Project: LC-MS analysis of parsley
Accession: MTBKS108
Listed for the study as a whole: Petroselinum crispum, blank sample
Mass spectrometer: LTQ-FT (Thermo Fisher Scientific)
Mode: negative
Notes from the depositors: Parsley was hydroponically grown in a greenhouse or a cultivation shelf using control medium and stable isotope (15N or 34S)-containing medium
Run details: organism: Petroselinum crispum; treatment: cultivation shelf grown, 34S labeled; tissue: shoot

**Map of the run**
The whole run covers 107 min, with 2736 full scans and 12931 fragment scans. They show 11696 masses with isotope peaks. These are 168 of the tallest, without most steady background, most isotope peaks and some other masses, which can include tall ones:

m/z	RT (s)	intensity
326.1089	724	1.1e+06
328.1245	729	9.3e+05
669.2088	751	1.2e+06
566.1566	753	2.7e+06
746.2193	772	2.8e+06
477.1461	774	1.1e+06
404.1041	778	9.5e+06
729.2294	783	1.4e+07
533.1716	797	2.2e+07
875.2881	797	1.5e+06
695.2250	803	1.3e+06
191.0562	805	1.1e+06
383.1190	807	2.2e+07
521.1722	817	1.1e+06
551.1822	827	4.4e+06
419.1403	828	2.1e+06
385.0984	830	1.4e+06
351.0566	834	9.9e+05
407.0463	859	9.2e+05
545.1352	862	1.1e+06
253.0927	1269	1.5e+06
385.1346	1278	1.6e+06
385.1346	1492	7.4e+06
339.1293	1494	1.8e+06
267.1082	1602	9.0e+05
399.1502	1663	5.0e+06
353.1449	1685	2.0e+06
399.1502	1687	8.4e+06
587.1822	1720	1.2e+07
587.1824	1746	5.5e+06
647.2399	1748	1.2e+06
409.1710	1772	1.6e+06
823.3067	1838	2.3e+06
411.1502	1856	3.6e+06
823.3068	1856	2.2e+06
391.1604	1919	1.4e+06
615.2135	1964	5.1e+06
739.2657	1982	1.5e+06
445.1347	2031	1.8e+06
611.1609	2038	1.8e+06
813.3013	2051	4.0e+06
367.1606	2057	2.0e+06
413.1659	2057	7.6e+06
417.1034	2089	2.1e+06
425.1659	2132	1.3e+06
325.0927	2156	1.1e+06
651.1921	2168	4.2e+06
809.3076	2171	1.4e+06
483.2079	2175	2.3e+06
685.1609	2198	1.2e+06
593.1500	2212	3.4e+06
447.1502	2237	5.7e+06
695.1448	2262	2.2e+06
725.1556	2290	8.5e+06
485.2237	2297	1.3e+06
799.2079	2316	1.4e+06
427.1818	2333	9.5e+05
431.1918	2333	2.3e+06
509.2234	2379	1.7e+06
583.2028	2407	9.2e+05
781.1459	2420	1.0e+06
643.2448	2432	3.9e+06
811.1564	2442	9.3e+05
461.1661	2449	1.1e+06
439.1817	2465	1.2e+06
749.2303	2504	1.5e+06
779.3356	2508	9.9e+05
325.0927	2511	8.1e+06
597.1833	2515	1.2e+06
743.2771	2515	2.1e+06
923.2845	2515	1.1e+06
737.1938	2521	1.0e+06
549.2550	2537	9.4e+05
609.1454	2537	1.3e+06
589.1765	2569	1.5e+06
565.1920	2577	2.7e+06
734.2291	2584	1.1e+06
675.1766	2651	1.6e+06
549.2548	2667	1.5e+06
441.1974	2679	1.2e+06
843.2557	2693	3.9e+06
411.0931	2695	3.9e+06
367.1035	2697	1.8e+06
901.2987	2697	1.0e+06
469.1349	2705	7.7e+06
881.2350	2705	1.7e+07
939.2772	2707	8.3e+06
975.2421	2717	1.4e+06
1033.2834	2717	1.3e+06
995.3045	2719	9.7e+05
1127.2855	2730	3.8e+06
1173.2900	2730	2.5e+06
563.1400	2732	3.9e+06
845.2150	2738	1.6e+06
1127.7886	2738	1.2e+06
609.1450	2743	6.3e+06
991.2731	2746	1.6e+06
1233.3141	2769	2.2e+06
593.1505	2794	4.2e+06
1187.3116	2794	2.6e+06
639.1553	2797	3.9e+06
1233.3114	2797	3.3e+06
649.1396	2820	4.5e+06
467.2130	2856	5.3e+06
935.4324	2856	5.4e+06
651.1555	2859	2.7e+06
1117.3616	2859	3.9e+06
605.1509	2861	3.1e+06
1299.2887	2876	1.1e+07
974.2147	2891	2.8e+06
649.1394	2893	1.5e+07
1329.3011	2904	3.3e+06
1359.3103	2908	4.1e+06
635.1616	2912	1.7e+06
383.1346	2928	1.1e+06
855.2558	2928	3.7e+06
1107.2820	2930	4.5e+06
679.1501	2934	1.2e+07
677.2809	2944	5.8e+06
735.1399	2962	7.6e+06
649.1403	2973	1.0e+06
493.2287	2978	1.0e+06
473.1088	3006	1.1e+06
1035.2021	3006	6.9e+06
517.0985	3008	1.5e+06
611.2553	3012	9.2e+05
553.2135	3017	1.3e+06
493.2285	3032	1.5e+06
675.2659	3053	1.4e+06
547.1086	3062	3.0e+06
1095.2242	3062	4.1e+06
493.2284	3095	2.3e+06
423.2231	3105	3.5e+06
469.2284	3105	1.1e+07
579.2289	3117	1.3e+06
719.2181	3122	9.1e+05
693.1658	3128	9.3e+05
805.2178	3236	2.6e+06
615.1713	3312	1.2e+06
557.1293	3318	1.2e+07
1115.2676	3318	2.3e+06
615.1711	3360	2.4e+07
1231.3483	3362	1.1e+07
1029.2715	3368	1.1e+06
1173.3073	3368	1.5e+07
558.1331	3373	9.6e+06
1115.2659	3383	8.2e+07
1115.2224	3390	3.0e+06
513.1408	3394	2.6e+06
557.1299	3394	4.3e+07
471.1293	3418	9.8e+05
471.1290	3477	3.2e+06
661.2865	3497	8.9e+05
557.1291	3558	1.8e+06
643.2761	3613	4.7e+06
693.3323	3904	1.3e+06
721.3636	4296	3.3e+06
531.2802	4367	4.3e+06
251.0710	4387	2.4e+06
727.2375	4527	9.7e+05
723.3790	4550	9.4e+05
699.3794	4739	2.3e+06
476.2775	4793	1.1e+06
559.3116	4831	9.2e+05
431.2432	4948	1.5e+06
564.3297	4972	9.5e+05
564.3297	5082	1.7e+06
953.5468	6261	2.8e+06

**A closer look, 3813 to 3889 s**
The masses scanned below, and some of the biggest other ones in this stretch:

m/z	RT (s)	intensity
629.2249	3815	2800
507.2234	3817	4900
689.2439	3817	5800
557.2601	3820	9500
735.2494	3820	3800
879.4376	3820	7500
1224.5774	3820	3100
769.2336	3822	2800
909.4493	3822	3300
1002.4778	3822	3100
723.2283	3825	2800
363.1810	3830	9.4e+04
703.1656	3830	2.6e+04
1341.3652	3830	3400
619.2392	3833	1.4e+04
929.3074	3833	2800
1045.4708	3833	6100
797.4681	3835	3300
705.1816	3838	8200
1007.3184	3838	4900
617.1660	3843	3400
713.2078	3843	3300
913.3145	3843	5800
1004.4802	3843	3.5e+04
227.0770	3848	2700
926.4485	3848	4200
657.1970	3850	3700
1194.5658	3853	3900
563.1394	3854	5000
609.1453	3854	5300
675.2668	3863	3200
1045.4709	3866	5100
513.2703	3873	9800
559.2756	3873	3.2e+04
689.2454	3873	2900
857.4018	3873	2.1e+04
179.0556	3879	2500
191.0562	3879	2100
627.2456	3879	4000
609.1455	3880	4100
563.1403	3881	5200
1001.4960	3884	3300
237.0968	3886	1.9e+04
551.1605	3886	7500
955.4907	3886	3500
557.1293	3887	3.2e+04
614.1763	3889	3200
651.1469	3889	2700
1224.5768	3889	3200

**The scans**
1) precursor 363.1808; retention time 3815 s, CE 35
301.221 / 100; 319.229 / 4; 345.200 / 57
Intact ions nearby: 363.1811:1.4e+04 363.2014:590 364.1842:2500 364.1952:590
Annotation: Best ion formula, uncertain: C20H27O6-. Some main peaks are unassigned, so the spectrum may be mixed.

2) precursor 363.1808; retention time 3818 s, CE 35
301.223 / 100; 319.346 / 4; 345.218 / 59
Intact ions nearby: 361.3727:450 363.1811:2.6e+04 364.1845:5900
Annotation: Best ion formula, uncertain: C20H27O6-. Some main peaks are unassigned, so the spectrum may be mixed.

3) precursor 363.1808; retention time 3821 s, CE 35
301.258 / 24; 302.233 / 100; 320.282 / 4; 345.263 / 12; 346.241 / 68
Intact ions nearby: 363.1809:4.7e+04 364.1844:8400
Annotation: Best ion formula, uncertain: C20H27O6-. Some main peaks are unassigned, so the spectrum may be mixed.

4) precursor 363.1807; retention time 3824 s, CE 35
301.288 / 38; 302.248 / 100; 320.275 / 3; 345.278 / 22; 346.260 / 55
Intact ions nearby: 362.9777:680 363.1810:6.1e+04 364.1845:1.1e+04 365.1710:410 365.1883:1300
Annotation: Best ion formula, uncertain: C20H27O6-. Some main peaks are unassigned, so the spectrum may be mixed.

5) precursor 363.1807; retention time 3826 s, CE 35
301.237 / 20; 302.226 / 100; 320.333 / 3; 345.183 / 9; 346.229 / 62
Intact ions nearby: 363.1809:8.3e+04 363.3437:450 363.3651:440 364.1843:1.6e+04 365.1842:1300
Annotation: Best ion formula, uncertain: C20H27O6-. Some main peaks are unassigned, so the spectrum may be mixed.

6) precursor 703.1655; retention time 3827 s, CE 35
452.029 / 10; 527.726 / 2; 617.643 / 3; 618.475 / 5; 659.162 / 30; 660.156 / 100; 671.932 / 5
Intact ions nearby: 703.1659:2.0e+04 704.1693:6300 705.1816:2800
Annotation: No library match. Ranked ion formulas (unconfirmed): C28H32FN2O18- 0.98. Top candidate: [M-H]- of C28H33FN2O18. Under C28H32FN2O18-: fragment formulas: 660.156 C27H31FNO17-, 452.029 C18H11FNO12-.

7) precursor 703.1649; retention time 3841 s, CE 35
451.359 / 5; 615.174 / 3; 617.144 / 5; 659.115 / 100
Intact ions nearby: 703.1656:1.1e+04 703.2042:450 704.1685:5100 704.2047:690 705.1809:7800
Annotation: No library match. Ranked ion formulas (unconfirmed): C28H35N2O17S- 0.32.

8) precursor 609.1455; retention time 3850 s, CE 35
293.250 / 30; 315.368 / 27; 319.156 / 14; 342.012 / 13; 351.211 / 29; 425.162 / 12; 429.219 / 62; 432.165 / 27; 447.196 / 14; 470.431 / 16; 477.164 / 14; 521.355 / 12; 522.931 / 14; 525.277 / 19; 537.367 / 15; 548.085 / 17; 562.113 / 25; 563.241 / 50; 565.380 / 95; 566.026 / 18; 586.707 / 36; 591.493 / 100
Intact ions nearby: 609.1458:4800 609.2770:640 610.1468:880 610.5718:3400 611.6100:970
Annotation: Best ion formula, uncertain: C27H29O16-. This scan alone may not settle the call. Some main peaks are unassigned, so the spectrum may be mixed.

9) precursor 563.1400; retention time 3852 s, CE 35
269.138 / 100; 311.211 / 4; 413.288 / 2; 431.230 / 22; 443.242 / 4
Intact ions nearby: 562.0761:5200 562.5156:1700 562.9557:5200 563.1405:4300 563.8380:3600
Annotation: Best ion formula, uncertain: C26H27O14-. Another ion of the same compound would help confirm this. The spectrum may be mixed.

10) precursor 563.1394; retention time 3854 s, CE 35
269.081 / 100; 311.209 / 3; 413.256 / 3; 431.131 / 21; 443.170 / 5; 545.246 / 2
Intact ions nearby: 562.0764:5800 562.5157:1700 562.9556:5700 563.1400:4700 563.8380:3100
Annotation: Best ion formula, uncertain: C26H27O14-. Another ion of the same compound would help confirm this. Confidence 0.78. The spectrum may be mixed.
Peaks:
- 269.081 = C16H13O4-

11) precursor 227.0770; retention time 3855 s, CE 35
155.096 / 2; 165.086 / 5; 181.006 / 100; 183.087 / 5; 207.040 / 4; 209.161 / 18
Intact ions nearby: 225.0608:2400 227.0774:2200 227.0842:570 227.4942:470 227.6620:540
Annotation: Best ion formula, uncertain: C7H15O8-. Some main peaks are unassigned, so the spectrum may be mixed.

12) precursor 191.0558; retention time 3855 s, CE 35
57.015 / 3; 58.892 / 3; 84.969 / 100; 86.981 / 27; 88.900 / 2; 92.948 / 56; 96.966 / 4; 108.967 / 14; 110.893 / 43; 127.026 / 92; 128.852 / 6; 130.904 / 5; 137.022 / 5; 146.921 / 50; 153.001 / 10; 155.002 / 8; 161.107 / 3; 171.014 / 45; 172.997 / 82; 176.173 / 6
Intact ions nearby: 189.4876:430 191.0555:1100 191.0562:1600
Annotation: Best ion formula, uncertain: C7H11O6-. Some main peaks are unassigned, so the spectrum may be mixed.

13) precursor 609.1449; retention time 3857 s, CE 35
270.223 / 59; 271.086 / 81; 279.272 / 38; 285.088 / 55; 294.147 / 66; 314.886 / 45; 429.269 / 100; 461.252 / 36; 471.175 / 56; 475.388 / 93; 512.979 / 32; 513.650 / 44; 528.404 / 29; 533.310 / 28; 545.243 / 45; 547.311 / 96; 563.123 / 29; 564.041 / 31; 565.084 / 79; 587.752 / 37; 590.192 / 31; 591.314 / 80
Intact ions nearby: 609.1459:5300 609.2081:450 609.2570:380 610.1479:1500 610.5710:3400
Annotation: Best ion formula, uncertain: C27H29O16-. This scan alone may not settle the call. Some main peaks are unassigned, so the spectrum may be mixed.

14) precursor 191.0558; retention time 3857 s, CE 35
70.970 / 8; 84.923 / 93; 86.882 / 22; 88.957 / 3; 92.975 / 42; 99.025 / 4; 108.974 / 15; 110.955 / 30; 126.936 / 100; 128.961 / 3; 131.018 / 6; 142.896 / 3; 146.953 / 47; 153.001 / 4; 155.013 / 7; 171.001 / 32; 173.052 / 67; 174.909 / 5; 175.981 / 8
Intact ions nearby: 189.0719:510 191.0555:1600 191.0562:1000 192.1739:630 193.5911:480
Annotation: Best ion formula, uncertain: C7H11O6-. This scan alone may not settle the call. Some main peaks are unassigned, so the spectrum may be mixed.

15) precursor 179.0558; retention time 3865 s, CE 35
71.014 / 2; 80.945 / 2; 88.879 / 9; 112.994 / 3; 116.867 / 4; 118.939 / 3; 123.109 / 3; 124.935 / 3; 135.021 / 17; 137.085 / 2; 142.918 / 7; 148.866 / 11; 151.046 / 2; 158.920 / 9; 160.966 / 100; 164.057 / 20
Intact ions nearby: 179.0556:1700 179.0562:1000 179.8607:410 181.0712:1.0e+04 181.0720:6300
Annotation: Best ion formula, uncertain: C6H11O6-. Another ion of the same compound would help confirm this. Some main peaks are unassigned, so the spectrum may be mixed.

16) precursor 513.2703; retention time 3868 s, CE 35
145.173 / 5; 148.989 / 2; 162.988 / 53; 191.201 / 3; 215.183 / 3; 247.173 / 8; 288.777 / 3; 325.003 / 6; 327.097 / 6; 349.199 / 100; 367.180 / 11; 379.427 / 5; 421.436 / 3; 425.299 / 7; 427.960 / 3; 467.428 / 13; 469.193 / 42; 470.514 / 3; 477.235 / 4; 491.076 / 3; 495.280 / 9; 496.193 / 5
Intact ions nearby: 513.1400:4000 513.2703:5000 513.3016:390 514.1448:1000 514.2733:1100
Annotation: Best ion formula, uncertain: C26H41O10-.

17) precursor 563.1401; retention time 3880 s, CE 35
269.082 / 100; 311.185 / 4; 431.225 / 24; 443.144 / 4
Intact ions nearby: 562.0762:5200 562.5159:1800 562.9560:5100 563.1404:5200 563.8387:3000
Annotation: Best ion formula, uncertain: C26H27O14-. This scan alone may not settle the call. Confidence 0.77. The spectrum may be mixed.
Peaks:
- 269.082 = C16H13O4-

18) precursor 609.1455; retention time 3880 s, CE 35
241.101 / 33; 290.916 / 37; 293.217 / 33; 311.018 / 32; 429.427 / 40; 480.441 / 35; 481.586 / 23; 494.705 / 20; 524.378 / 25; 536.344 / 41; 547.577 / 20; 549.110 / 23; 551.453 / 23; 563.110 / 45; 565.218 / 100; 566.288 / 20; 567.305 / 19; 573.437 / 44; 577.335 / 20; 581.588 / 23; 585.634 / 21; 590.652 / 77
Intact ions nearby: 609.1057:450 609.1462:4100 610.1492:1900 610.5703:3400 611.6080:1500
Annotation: Best ion formula, uncertain: C27H29O16-. Some main peaks are unassigned, so the spectrum may be mixed.

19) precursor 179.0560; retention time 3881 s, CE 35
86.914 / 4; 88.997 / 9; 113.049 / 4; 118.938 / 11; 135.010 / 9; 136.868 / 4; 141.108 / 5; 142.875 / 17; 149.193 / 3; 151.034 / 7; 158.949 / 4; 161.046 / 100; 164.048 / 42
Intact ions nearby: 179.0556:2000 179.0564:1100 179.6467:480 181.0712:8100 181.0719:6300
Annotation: Ion C6H11O6-, likely [M-H]- of C6H12O6; structure open. Confidence 0.80.
Structure candidates for C6H12O6 [M-H]-, most likely first:
- 3-deoxy-arabino-hexonic acid, O=C(O)C(O)CC(O)C(O)CO, p=23%
- other, p=77%
Peaks:
- 161.046 = C6H9O5- loss of H2O

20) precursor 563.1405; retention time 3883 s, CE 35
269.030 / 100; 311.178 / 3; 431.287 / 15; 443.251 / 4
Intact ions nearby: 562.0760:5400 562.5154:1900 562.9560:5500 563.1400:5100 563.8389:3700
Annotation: Best ion formula, uncertain: C26H27O14-. Confidence 0.78. The spectrum may be mixed.
Peaks:
- 269.030 = C11H9O8-

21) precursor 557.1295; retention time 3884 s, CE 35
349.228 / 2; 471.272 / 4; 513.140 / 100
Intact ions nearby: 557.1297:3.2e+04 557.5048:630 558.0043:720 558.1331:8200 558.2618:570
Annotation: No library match. Ranked ion formulas (unconfirmed): C27H25O13- 0.64. Top candidate: [M-H]- of C27H26O13. Neutral losses: CO2 to 513.140.

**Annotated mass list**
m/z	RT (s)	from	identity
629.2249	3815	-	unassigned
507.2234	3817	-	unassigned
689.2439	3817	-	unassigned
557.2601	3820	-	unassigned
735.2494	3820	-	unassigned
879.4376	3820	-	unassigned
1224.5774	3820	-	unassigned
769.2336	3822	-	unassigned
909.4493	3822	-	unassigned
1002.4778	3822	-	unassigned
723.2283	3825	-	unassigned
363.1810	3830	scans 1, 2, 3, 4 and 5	tentatively C20H27O6- (the spectrum may be mixed)
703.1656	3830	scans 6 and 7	unassigned
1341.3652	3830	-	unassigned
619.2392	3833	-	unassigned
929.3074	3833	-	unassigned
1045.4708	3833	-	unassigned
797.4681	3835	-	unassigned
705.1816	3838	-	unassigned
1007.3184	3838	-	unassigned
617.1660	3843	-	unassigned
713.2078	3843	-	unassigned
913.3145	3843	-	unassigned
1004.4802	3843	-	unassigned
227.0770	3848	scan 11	tentatively C7H15O8- (the spectrum may be mixed)
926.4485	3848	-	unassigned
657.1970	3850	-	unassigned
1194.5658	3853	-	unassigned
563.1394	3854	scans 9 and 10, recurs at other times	tentatively C26H27O14- (the spectrum may be mixed) (perhaps background, or a peak's tail)
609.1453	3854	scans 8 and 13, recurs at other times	tentatively C27H29O16- (the spectrum may be mixed) (perhaps background, or a peak's tail)
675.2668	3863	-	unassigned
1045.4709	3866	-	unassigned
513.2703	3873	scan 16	tentatively C26H41O10-
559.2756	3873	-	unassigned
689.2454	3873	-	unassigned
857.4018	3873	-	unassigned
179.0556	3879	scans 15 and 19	probably C6H12O6 [M-H]-
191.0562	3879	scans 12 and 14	tentatively C7H11O6- (the spectrum may be mixed)
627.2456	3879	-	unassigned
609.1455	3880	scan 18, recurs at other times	tentatively C27H29O16- (the spectrum may be mixed) (perhaps background, or a peak's tail)
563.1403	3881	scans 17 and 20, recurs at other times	tentatively C26H27O14- (the spectrum may be mixed) (perhaps background, or a peak's tail)
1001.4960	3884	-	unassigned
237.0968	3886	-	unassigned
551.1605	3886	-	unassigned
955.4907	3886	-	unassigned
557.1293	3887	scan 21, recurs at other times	unassigned (perhaps background, or a peak's tail)
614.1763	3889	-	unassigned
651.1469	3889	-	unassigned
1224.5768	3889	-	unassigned